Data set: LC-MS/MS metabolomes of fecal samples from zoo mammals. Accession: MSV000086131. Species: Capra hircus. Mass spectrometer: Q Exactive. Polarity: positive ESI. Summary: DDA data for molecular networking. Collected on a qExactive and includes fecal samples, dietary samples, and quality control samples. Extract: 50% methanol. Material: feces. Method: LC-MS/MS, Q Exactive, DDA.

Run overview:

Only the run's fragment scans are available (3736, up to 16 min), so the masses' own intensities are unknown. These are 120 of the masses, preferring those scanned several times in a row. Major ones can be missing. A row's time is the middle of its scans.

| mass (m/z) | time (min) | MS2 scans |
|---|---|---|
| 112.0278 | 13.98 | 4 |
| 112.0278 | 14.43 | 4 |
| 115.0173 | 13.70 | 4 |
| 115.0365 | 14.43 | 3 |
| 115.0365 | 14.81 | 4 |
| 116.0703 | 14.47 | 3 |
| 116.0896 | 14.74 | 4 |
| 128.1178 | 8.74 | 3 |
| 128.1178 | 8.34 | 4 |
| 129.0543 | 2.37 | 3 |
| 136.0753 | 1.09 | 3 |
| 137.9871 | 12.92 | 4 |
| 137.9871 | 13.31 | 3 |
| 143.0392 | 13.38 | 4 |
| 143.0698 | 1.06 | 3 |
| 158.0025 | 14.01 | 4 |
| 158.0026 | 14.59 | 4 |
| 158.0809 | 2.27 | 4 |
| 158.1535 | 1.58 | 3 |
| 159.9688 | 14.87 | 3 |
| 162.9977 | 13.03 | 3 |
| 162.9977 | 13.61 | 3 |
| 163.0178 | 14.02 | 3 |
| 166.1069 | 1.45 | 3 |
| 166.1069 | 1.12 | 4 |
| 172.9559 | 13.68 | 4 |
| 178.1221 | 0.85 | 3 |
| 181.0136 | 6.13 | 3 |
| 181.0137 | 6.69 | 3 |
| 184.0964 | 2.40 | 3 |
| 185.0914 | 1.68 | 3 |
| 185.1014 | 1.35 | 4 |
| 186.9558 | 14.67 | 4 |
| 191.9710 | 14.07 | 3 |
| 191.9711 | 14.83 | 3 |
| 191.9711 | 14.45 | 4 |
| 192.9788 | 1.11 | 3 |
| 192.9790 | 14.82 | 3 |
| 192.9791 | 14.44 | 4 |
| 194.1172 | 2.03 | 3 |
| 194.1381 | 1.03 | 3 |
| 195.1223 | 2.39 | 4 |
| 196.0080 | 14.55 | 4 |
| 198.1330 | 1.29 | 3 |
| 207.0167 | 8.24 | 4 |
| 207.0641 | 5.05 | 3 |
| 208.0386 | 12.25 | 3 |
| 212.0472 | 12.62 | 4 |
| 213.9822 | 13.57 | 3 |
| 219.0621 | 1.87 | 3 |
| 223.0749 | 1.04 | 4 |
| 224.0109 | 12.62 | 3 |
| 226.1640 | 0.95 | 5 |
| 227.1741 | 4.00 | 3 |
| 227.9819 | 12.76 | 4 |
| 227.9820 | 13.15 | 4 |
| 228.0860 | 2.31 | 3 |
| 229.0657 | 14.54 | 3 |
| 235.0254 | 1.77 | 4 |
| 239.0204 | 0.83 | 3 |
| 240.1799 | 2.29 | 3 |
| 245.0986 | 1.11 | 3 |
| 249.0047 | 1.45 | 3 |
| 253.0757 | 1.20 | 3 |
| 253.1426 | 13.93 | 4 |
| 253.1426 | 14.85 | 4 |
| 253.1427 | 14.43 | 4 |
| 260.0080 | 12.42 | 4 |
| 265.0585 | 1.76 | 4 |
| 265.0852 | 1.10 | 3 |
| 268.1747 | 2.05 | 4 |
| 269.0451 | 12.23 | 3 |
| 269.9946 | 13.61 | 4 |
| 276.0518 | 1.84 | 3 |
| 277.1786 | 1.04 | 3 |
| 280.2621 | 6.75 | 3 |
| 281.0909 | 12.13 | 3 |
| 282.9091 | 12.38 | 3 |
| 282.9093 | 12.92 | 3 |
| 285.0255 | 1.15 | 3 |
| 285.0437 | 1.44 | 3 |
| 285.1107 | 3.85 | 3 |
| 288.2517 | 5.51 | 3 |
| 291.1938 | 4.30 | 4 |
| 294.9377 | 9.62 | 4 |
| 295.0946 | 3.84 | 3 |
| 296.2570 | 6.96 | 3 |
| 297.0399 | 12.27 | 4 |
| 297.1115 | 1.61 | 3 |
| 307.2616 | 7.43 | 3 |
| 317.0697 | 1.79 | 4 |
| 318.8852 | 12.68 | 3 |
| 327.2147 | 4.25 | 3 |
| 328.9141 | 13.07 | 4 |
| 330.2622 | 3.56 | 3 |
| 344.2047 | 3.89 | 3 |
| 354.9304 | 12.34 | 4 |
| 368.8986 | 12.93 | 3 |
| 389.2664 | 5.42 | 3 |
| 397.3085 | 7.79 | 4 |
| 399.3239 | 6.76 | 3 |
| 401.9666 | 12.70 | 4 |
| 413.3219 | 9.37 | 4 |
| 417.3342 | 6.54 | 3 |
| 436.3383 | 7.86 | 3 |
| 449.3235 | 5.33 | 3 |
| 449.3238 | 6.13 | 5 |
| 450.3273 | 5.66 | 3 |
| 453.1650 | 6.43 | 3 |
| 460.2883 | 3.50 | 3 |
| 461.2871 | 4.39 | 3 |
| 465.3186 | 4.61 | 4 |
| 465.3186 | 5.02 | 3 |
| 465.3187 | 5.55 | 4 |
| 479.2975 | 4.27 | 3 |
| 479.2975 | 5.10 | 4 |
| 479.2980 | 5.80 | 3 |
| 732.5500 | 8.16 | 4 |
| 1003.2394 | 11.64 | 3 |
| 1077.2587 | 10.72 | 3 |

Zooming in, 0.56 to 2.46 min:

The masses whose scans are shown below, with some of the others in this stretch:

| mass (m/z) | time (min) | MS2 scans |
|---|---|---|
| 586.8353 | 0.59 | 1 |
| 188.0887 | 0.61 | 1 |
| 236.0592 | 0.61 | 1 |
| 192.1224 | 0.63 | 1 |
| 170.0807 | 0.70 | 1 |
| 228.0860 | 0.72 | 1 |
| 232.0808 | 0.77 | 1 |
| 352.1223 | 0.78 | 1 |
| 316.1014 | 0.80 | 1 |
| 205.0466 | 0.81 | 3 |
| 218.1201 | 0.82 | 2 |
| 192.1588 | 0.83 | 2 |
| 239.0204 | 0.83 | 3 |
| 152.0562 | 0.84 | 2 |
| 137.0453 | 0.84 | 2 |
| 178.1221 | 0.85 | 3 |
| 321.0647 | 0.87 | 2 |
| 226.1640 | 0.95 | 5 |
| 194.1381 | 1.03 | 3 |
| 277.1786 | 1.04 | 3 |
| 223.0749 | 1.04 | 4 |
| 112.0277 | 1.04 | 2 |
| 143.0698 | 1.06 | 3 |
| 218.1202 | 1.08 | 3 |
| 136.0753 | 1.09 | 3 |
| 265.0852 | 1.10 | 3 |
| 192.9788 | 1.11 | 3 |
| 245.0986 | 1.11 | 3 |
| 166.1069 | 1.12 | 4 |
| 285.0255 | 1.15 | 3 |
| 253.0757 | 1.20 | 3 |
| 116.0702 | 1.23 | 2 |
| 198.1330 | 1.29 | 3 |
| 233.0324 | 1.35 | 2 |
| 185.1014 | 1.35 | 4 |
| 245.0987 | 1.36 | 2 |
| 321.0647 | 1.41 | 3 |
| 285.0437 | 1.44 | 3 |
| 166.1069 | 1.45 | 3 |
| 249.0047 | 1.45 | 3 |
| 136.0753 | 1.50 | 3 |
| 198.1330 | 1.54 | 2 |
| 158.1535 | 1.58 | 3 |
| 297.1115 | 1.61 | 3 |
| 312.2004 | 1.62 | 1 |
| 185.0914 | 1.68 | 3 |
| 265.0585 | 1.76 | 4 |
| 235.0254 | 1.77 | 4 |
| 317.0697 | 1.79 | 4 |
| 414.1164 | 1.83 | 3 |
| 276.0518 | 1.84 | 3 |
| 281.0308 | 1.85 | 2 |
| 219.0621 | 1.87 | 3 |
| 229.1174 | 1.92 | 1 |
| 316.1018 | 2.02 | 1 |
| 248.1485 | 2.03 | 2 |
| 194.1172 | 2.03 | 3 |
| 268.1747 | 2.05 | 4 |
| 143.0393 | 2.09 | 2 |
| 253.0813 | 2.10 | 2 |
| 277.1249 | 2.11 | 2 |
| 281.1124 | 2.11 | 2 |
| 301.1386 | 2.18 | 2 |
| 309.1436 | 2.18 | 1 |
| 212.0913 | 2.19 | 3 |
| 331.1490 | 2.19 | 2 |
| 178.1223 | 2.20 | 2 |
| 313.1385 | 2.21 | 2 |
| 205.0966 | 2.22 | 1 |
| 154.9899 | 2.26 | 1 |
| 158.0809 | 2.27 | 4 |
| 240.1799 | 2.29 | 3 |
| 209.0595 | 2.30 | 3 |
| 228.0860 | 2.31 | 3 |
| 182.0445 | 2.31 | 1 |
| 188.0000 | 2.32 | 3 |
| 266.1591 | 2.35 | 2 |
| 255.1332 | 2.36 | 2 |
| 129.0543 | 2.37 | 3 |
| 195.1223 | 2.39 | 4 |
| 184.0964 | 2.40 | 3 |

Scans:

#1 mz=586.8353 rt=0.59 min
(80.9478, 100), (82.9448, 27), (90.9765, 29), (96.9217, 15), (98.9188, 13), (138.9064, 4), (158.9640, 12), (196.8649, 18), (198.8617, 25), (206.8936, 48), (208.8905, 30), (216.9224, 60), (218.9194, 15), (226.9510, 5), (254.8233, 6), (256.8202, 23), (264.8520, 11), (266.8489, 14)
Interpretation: Reads as inorganic or metal-containing ion.

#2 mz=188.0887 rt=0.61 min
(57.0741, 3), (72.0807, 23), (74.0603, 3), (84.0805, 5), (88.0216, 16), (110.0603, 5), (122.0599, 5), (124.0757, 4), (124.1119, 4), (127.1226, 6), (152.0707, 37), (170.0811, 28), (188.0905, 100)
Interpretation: The ion is C6H15NNaO4+. Another ion of the same compound would help confirm this.

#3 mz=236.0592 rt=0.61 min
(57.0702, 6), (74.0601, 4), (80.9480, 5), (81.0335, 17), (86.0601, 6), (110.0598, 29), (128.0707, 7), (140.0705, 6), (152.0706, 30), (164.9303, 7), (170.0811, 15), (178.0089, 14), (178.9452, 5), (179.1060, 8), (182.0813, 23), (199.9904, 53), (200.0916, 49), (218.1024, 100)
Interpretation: By mass alone: 170.0811 C8H12NO3+, 140.0705 C7H10NO2+, 128.0707 C6H10NO2+, 110.0598 C6H8NO+, 86.0601 C4H8NO+, 81.0335 C5H5O+, 57.0702 C4H9+. Formula: undetermined. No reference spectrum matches.

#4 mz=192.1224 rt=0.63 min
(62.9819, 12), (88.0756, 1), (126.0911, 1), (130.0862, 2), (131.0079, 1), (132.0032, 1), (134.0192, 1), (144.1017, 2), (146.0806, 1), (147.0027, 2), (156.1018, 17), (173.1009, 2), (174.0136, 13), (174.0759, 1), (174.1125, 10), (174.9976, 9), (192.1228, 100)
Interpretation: Ion C8H18NO4+, likely [M+H]+ of C8H17NO4; structure open.

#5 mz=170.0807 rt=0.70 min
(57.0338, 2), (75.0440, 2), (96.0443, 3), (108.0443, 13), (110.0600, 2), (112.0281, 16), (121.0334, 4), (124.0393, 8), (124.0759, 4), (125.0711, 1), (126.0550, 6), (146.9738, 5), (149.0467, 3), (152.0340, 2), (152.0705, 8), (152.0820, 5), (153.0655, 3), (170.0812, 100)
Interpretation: Ion C8H12NO3+, likely [M+H]+ of C8H11NO3; structure open.
Possible structures for C8H11NO3 [M+H]+ (probability): 1-(2,3-dihydro-1,3-oxazol-2-yl)-4-hydroxypent-1-en-3-one, CC(O)C(=O)C=CC1NC=CO1 (14%); 3-hydroxy-1-(2-hydroxyethyl)-2-methylpyridin-4-one, Cc1c(O)c(=O)ccn1CCO (9%); Melanoxadin, CC(O)C(O)C=Cc1cocn1 (5%); none of these (72%)
Peak assignments: 170.0812 precursor; 152.0705 C8H10NO2+ loss of H2O; 126.0550 C6H8NO2+ loss of C2H4O; 124.0759 C7H10NO+ loss of CH2O2; 124.0393 C6H6NO2+ loss of C2H6O; 110.0600 C6H8NO+ loss of C2H4O2; 108.0443 C6H6NO+ loss of C2H6O2; 96.0443 C5H6NO+ loss of C3H6O2; 75.0440 C3H7O2+ loss of C5H5NO; 57.0338 C3H5O+ loss of C5H7NO2

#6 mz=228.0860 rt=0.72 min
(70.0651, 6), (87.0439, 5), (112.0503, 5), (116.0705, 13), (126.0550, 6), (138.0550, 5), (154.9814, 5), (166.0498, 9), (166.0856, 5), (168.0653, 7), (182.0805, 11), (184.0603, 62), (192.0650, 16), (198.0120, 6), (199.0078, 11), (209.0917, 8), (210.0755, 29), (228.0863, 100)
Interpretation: Ion C10H14NO5+, likely [M+H]+ of C10H13NO5; structure open.
Peak assignments: 228.0863 precursor; 210.0755 C10H12NO4+ loss of H2O; 192.0650 C10H10NO3+ loss of 2 H2O; 184.0603 C8H10NO4+ loss of C2H4O; 182.0805 C9H12NO3+ loss of CH2O2; 168.0653 C8H10NO3+ loss of C2H4O2; 166.0856 C9H12NO2+ loss of CH2O3; 166.0498 C8H8NO3+ loss of C2H6O2; 138.0550 C7H8NO2+ loss of C3H6O3; 126.0550 C6H8NO2+ loss of C4H6O3; 116.0705 C5H10NO2+ loss of C5H4O3; 87.0439 C4H7O2+ loss of C6H7NO3; 70.0651 C4H8N+ loss of C6H6O5

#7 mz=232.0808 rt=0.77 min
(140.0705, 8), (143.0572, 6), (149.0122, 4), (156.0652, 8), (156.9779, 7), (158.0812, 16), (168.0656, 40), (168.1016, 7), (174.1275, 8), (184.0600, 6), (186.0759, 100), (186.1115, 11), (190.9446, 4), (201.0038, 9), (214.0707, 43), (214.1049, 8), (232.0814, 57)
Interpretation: The ion is C9H14NO6+. Class: Carboxylic acids and derivatives.
Peak assignments: 232.0814 precursor; 214.0707 C9H12NO5+ loss of H2O; 186.0759 C8H12NO4+ loss of CH2O2; 184.0600 C8H10NO4+ loss of CH4O2; 168.0656 C8H10NO3+ loss of CH2O2 + H2O; 158.0812 C7H12NO3+ loss of C2H2O3; 156.0652 C7H10NO3+ loss of C2H4O3; 140.0705 C7H10NO2+ loss of C2H4O4

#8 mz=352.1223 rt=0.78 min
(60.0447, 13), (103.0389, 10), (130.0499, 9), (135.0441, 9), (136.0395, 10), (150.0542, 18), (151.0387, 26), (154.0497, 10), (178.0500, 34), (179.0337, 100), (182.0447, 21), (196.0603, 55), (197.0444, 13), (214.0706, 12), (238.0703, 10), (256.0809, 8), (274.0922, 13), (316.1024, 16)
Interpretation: [M+H]+ of C13H21NO10; a weak lead is N-Acetyl-9-O-acetylneuraminic acid, CC(=O)NC1C(O)CC(O)(C(=O)O)OC1C(O)C(O)COC(C)=O or something close to it. Class: Organooxygen compounds.
Possible structures for C13H21NO10 [M+H]+ (probability): N-Acetyl-9-O-acetylneuraminic acid, CC(=O)NC1C(O)CC(O)(C(=O)O)OC1C(O)C(O)COC(C)=O (38%); 7-O-Acetyl-N-acetylneuraminic acid, CC(=O)NC1C(O)CC(O)(C(=O)O)OC1C(OC(C)=O)C(O)CO (7%); CC(=O)OCC(O)C(O)C1OC(O)(C(=O)O)CC(O)(C(C)=O)C1N (4%); CC(=O)NC1C(OC(C)=O)CC(O)(C(=O)O)OC1C(O)C(O)CO (4%); none of these (47%)
Peak assignments: 316.1024 C13H18NO8+ loss of 2 H2O; 274.0922 C11H16NO7+ loss of C2H6O3; 256.0809 C11H14NO6+; 238.0703 C11H12NO5+; 214.0706 C9H12NO5+ loss of C4H10O5; 182.0447 C8H8NO4+; 179.0337 C9H7O4+; 178.0500 C9H8NO3+; 154.0497 C7H8NO3+ loss of C6H14O7; 151.0387 C8H7O3+; 150.0542 C8H8NO2+; 136.0395 C7H6NO2+; 135.0441 C8H7O2+; 130.0499 C5H8NO3+; 103.0389 C4H7O3+; 60.0447 C2H6NO+

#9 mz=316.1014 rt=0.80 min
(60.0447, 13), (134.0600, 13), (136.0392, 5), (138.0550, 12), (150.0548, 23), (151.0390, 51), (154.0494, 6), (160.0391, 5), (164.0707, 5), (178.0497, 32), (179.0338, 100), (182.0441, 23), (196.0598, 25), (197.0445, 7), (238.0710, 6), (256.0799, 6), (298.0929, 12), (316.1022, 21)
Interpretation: Appears at about the same time as scan 8, and together they fit one molecule, C13H21NO10, as [M+H]+ there and [M+H-2H2O]+ here. The ion is then C13H18NO8+.
Peak assignments: 316.1022 precursor; 298.0929 C13H16NO7+ loss of H2O; 238.0710 C11H12NO5+ loss of C2H6O3; 197.0445 C9H9O5+ loss of C4H9NO3; 196.0598 C9H10NO4+ loss of C4H8O4; 182.0441 C8H8NO4+ loss of C5H10O4; 179.0338 C9H7O4+ loss of C4H11NO4; 178.0497 C9H8NO3+ loss of C4H10O5; 164.0707 C9H10NO2+ loss of C4H8O6; 160.0391 C9H6NO2+; 154.0494 C7H8NO3+ loss of C6H10O5; 151.0390 C8H7O3+ loss of C5H11NO5; 150.0548 C8H8NO2+ loss of C5H10O6; 138.0550 C7H8NO2+ loss of C6H10O6; 136.0392 C7H6NO2+ loss of C6H12O6; 134.0600 C8H8NO+ loss of C5H10O7; 60.0447 C2H6NO+

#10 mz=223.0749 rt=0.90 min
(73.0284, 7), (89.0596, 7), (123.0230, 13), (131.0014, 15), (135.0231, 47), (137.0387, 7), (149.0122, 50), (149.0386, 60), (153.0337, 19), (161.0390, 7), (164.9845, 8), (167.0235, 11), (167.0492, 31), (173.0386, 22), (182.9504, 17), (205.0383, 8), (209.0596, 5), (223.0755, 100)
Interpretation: The ion is C10H16NaO2S+. Another ion of the same compound would help confirm this.
Peak assignments: 223.0755 precursor; 209.0596 C9H14NaO2S+ loss of CH2; 167.0492 C7H12NaOS+ loss of C3H4O; 161.0390 C8H10NaS+ loss of C2H6O2; 153.0337 C6H10NaOS+ loss of C4H6O; 149.0386 C7H10NaS+ loss of C3H6O2; 137.0387 C6H10NaS+ loss of C4H6O2; 135.0231 C6H8NaS+ loss of C4H8O2; 123.0230 C5H8NaS+ loss of C5H8O2; 73.0284 C3H5O2+ loss of C7H11NaS

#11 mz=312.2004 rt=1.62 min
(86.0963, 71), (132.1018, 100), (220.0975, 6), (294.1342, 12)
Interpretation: By mass alone: 132.1018 C6H14NO2+, 86.0963 C5H12N+. Commonly read as 86.0963 (leucine or isoleucine immonium), though other structures fit. Tentative formulas, best first: C13H30NO7+, score 0.59. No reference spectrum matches.

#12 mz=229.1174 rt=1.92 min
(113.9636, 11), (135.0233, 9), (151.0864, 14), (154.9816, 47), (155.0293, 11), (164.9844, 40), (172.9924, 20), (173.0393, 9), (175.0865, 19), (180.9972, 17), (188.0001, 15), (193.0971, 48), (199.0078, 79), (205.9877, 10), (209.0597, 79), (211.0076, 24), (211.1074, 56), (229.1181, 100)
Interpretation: Best ion formula, uncertain: C10H17N2O4+. This spectrum alone may not be enough to confirm it. Some main peaks are unassigned, so the spectrum may be mixed.

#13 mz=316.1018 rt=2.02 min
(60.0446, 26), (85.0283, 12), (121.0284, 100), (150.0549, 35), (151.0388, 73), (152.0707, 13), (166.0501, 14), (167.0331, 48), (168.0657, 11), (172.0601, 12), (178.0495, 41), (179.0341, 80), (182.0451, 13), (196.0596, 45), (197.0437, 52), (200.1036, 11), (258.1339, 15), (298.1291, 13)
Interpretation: Best ion formula, uncertain: C13H18NO8+.
Possible structures for C13H19NO9 [M+H-H2O]+ (probability): 5-N-Acetyl-9-O-acetyl-2-deoxy-2,3-didehydro-neuraminic acid, CC(=O)NC1C(O)C=C(C(=O)O)OC1C(O)C(O)COC(C)=O (12%); none of these (88%)
Peak assignments: 197.0437 C9H9O5+ loss of C4H9NO3; 196.0596 C9H10NO4+ loss of C4H8O4; 182.0451 C8H8NO4+ loss of C5H10O4; 179.0341 C9H7O4+ loss of C4H11NO4; 178.0495 C9H8NO3+ loss of C4H10O5; 172.0601 C7H10NO4+ loss of C6H8O4; 168.0657 C8H10NO3+ loss of C5H8O5; 167.0331 C8H7O4+ loss of C5H11NO4; 166.0501 C8H8NO3+ loss of C5H10O5; 152.0707 C8H10NO2+ loss of C5H8O6; 151.0388 C8H7O3+ loss of C5H11NO5; 150.0549 C8H8NO2+ loss of C5H10O6; 121.0284 C7H5O2+ loss of C6H13NO6; 85.0283 C4H5O2+; 60.0446 C2H6NO+

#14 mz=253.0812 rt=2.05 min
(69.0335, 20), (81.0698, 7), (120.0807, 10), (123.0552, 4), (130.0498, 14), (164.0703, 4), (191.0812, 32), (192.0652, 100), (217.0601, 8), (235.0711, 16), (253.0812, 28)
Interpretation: Best ion formula, uncertain: C11H13N2O5+.
Peak assignments: 253.0812 precursor; 235.0711 C11H11N2O4+ loss of H2O; 217.0601 C11H9N2O3+ loss of 2 H2O; 192.0652 C10H10NO3+ loss of CH3NO2; 191.0812 C10H11N2O2+ loss of CH2O3; 164.0703 C9H10NO2+ loss of C2H3NO3; 130.0498 C5H8NO3+ loss of C6H5NO2; 123.0552 C6H7N2O+ loss of C5H6O4; 120.0807 C8H10N+ loss of C3H3NO5; 81.0698 C6H9+ loss of C5H4N2O5; 69.0335 C4H5O+ loss of C7H8N2O4

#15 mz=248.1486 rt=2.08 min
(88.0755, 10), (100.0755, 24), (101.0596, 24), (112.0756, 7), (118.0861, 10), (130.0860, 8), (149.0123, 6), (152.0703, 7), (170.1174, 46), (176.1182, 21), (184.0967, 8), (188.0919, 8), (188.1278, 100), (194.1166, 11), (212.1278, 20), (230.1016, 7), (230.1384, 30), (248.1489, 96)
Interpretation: Ion C11H22NO5+, likely [M+H]+ of C11H21NO5; structure open.
Peak assignments: 248.1489 precursor; 230.1384 C11H20NO4+ loss of H2O; 212.1278 C11H18NO3+ loss of 2 H2O; 194.1166 C11H16NO2+ loss of 3 H2O; 188.1278 C9H18NO3+ loss of C2H4O2; 188.0919 C8H14NO4+ loss of C3H8O; 184.0967 C9H14NO3+; 170.1174 C9H16NO2+ loss of C2H6O3; 152.0703 C8H10NO2+; 130.0860 C6H12NO2+ loss of C5H10O3; 118.0861 C5H12NO2+ loss of C6H10O3; 112.0756 C6H10NO+ loss of C5H12O4; 101.0596 C5H9O2+ loss of C6H13NO3; 100.0755 C5H10NO+ loss of C6H12O4; 88.0755 C4H10NO+ loss of C7H12O4

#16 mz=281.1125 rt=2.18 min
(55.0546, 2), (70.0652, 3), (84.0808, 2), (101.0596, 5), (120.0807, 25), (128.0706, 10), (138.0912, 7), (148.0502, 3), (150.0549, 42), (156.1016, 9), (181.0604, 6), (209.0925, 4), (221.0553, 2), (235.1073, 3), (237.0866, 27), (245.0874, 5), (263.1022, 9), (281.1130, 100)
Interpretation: Ion C13H17N2O5+, likely [M+H]+ of C13H16N2O5; structure open.
Possible structures for C13H16N2O5 [M+H]+ (probability): H-phe-asp-oh, NC(Cc1ccccc1)C(=O)NC(CC(=O)O)C(=O)O (10%); none of these (90%)
Peak assignments: 281.1130 precursor; 263.1022 C13H15N2O4+ loss of H2O; 237.0866 C11H13N2O4+ loss of C2H4O; 235.1073 C12H15N2O3+ loss of CH2O2; 221.0553 C10H9N2O4+ loss of C3H8O; 209.0925 C10H13N2O3+ loss of C3H4O2; 181.0604 C8H9N2O3+ loss of C5H8O2; 156.1016 C8H14NO2+ loss of C5H3NO3; 150.0549 C8H8NO2+ loss of C5H9NO3; 138.0912 C8H12NO+ loss of C5H5NO4; 128.0706 C6H10NO2+ loss of C7H7NO3; 120.0807 C8H10N+ loss of C5H7NO5; 101.0596 C5H9O2+ loss of C8H8N2O3; 84.0808 C5H10N+ loss of C8H7NO5; 70.0652 C4H8N+; 55.0546 C4H7+

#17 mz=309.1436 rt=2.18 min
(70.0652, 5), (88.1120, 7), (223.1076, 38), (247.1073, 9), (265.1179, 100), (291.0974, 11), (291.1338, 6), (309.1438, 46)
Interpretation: Best ion formula, uncertain: C15H21N2O5+. This spectrum alone may not be enough to confirm it.
Peak assignments: 309.1438 precursor; 291.1338 C15H19N2O4+ loss of H2O; 265.1179 C13H17N2O4+ loss of C2H4O; 247.1073 C13H15N2O3+ loss of C2H6O2; 223.1076 C11H15N2O3+ loss of C4H6O2; 88.1120 C5H14N+; 70.0652 C4H8N+

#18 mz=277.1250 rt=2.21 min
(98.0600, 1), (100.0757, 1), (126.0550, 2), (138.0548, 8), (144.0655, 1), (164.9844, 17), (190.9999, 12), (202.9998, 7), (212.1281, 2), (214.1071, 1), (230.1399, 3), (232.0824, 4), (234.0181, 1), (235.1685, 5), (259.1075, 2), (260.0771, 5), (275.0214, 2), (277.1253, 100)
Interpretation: The ion is C10H22NaO7+. Another ion of the same compound would help confirm this.

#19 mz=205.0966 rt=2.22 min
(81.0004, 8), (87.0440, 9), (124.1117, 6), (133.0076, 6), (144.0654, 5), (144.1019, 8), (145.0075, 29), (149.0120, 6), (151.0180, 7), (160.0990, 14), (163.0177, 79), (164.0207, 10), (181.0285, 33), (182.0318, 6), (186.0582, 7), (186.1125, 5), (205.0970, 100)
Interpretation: By mass alone: 87.0440 C4H7O2+. Formula: undetermined. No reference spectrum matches.

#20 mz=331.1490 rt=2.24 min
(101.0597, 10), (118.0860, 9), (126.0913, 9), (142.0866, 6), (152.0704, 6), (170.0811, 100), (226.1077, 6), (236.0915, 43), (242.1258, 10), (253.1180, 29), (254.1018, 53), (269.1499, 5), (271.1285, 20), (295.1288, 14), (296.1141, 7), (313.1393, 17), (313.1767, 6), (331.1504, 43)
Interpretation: Ion C14H23N2O7+, likely [M+H]+ of C14H22N2O7; structure open.
Peak assignments: 331.1504 precursor; 313.1393 C14H21N2O6+ loss of H2O; 295.1288 C14H19N2O5+ loss of 2 H2O; 271.1285 C12H19N2O5+ loss of C2H4O2; 269.1499 C13H21N2O4+ loss of CH2O3; 254.1018 C12H16NO5+ loss of C2H7NO2; 253.1180 C12H17N2O4+ loss of C2H6O3; 242.1258 C11H18N2O4+•; 236.0915 C12H14NO4+; 226.1077 C11H16NO4+ loss of C3H7NO3; 170.0811 C8H12NO3+ loss of C6H11NO4; 152.0704 C8H10NO2+ loss of C6H13NO5; 142.0866 C7H12NO2+ loss of C7H11NO5; 126.0913 C7H12NO+; 118.0860 C5H12NO2+; 101.0597 C5H9O2+

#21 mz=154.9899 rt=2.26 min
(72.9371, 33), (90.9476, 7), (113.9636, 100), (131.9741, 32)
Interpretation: Reads as inorganic or metal-containing ion.

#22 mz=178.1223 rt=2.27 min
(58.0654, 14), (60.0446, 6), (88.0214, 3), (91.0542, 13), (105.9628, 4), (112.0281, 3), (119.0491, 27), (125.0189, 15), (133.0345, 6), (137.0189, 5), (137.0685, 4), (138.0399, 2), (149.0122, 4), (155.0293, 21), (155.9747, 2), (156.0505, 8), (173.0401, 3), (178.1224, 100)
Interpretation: Best ion formula, uncertain: C11H16NO+.

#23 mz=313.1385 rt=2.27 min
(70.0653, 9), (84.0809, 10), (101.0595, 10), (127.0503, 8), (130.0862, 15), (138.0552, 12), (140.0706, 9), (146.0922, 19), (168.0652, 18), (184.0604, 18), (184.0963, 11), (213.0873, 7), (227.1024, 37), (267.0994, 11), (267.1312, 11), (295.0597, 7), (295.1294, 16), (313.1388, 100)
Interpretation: Best ion formula, uncertain: C14H21N2O6+.
Peak assignments: 313.1388 precursor; 295.1294 C14H19N2O5+ loss of H2O; 227.1024 C10H15N2O4+ loss of C4H6O2; 213.0873 C9H13N2O4+ loss of C5H8O2; 184.0963 C9H14NO3+ loss of C5H7NO3; 184.0604 C8H10NO4+ loss of C6H11NO2; 168.0652 C8H10NO3+ loss of C6H11NO3; 140.0706 C7H10NO2+ loss of C7H11NO4; 138.0552 C7H8NO2+ loss of C7H13NO4; 130.0862 C6H12NO2+ loss of C8H9NO4; 127.0503 C5H7N2O2+ loss of C9H14O4; 101.0595 C5H9O2+; 84.0809 C5H10N+; 70.0653 C4H8N+

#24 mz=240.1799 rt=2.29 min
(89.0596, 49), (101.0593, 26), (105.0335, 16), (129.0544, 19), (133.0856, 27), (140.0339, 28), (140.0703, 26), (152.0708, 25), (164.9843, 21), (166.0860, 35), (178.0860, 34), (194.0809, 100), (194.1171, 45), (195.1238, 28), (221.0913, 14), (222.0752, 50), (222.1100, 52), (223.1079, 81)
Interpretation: The ion is C10H26NO5+. A better scan would help confirm this. Some main peaks are unassigned, so the spectrum may be mixed.

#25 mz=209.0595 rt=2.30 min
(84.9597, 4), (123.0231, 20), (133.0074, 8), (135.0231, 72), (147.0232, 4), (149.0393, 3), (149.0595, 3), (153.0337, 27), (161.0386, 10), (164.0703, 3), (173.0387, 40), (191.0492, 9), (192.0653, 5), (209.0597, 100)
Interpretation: Reads as calcium adduct ion (CaC8H13N2O2+). A better scan would help confirm this.

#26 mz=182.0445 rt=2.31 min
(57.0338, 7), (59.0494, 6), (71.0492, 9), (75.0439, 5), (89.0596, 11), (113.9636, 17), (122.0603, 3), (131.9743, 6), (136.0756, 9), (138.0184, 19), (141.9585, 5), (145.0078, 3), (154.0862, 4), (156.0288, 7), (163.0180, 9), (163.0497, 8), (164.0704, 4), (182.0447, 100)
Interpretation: Best ion formula, uncertain: C8H8NO4+. This spectrum alone may not be enough to confirm it.

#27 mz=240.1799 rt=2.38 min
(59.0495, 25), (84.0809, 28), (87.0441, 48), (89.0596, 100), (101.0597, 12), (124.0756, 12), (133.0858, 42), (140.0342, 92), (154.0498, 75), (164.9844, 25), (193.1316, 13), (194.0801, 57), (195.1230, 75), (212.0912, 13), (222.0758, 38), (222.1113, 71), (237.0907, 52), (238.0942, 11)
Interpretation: The ion is C10H26NO5+. A better scan would help confirm this.

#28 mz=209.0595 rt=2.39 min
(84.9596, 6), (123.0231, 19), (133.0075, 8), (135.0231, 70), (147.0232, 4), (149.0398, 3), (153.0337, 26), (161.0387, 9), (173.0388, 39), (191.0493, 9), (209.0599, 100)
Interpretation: Reads as calcium adduct ion (CaC8H13N2O2+). A better scan would help confirm this.

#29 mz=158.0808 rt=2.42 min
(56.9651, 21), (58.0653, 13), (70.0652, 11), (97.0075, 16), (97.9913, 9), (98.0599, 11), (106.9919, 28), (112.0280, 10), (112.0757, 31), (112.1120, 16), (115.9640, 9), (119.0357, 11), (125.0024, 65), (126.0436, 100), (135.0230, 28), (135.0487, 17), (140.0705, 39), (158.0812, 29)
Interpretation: Best ion formula, uncertain: C7H12NO3+. A better scan would help confirm this. Some main peaks are unassigned, so the spectrum may be mixed.

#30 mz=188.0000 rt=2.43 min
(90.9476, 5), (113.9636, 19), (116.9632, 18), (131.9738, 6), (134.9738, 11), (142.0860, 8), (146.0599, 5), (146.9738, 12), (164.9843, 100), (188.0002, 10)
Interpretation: Reads as inorganic or metal-containing ion.

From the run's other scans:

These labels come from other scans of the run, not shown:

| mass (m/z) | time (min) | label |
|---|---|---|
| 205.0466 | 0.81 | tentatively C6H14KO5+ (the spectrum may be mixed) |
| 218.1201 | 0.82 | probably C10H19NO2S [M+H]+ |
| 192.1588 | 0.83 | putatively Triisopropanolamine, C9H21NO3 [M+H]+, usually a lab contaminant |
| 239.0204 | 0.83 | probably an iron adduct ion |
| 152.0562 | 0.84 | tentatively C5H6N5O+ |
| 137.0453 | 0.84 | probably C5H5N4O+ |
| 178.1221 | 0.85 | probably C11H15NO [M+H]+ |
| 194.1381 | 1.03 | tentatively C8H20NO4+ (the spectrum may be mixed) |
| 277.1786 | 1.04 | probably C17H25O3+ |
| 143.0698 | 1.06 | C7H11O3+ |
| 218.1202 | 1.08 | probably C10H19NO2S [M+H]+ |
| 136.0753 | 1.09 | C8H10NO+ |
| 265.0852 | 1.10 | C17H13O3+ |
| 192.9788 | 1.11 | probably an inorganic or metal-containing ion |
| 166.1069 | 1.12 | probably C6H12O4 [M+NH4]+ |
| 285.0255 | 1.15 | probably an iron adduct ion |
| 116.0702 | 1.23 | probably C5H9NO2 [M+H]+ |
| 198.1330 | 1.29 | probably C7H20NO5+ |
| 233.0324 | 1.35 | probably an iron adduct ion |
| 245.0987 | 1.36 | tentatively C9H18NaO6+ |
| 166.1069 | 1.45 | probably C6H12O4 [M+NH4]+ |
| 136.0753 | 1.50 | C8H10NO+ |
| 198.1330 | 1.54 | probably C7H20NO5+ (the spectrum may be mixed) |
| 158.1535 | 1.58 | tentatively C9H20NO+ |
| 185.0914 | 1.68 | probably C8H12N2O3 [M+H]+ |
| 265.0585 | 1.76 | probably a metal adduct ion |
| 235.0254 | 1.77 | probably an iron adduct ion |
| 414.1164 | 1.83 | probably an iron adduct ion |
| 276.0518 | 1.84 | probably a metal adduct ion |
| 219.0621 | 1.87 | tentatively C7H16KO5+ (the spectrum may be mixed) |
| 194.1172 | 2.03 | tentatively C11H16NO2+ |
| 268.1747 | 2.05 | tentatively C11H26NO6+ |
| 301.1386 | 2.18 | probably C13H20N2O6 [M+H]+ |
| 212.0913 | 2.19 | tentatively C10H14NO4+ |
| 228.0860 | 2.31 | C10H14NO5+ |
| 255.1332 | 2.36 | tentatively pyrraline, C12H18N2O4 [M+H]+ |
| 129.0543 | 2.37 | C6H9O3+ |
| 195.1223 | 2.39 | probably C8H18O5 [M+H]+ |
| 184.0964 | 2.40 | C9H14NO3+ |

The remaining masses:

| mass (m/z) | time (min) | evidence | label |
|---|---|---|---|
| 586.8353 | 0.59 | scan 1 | probably an inorganic or metal-containing ion |
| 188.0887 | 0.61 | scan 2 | probably C6H15NNaO4+ |
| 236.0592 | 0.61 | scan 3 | unknown |
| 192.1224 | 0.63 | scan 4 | probably C8H17NO4 [M+H]+ |
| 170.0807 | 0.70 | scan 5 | probably C8H11NO3 [M+H]+ |
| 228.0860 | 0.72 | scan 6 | probably C10H13NO5 [M+H]+ |
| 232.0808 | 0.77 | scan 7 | C9H14NO6+ |
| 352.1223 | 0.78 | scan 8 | tentatively N-Acetyl-9-O-acetylneuraminic acid or an isomer, C13H21NO10 [M+H]+ |
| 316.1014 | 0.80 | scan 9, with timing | probably [M+H-2H2O]+ of the molecule that gives 352.1223 (tentatively N-Acetyl-9-O-acetylneuraminic acid or an isomer) |
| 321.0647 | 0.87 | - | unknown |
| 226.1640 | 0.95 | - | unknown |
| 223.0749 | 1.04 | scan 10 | probably C10H16NaO2S+ |
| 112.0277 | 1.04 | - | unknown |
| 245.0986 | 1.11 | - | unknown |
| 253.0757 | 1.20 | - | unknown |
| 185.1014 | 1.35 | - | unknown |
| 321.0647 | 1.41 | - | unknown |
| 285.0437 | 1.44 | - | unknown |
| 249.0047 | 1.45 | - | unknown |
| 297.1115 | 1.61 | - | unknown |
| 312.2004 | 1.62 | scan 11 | unknown |
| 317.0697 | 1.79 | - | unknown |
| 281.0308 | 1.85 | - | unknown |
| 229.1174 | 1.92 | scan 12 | tentatively C10H17N2O4+ (the spectrum may be mixed) |
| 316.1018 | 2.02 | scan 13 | tentatively C13H18NO8+ |
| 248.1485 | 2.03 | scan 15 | probably C11H21NO5 [M+H]+ |
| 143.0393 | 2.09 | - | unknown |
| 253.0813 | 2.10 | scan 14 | tentatively C11H13N2O5+ |
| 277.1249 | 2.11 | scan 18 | probably C10H22NaO7+ |
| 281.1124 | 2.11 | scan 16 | probably C13H16N2O5 [M+H]+ |
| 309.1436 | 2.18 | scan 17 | tentatively C15H21N2O5+ |
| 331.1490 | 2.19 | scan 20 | probably C14H22N2O7 [M+H]+ |
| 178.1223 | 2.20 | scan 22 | tentatively C11H16NO+ |
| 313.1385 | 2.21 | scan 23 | tentatively C14H21N2O6+ |
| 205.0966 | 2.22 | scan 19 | unknown |
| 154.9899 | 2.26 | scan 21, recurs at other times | probably an inorganic or metal-containing ion (perhaps background, or a peak's tail) |
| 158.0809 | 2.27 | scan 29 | tentatively C7H12NO3+ (the spectrum may be mixed) |
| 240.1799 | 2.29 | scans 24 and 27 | probably C10H26NO5+ (the spectrum may be mixed), in a PEG-type series, so probably a contaminant |
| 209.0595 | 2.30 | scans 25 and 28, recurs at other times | probably a calcium adduct ion (perhaps background, or a peak's tail) |
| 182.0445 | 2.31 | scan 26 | tentatively C8H8NO4+ |
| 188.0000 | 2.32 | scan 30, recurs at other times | probably an inorganic or metal-containing ion (perhaps background, or a peak's tail) |
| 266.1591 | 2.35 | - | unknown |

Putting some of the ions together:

- At 0.78 min, 2 masses probably come from one molecule, tentatively N-Acetyl-9-O-acetylneuraminic acid or an isomer (C13H21NO10): 352.1223 [M+H]+ and 316.1014 [M+H-2H2O]+.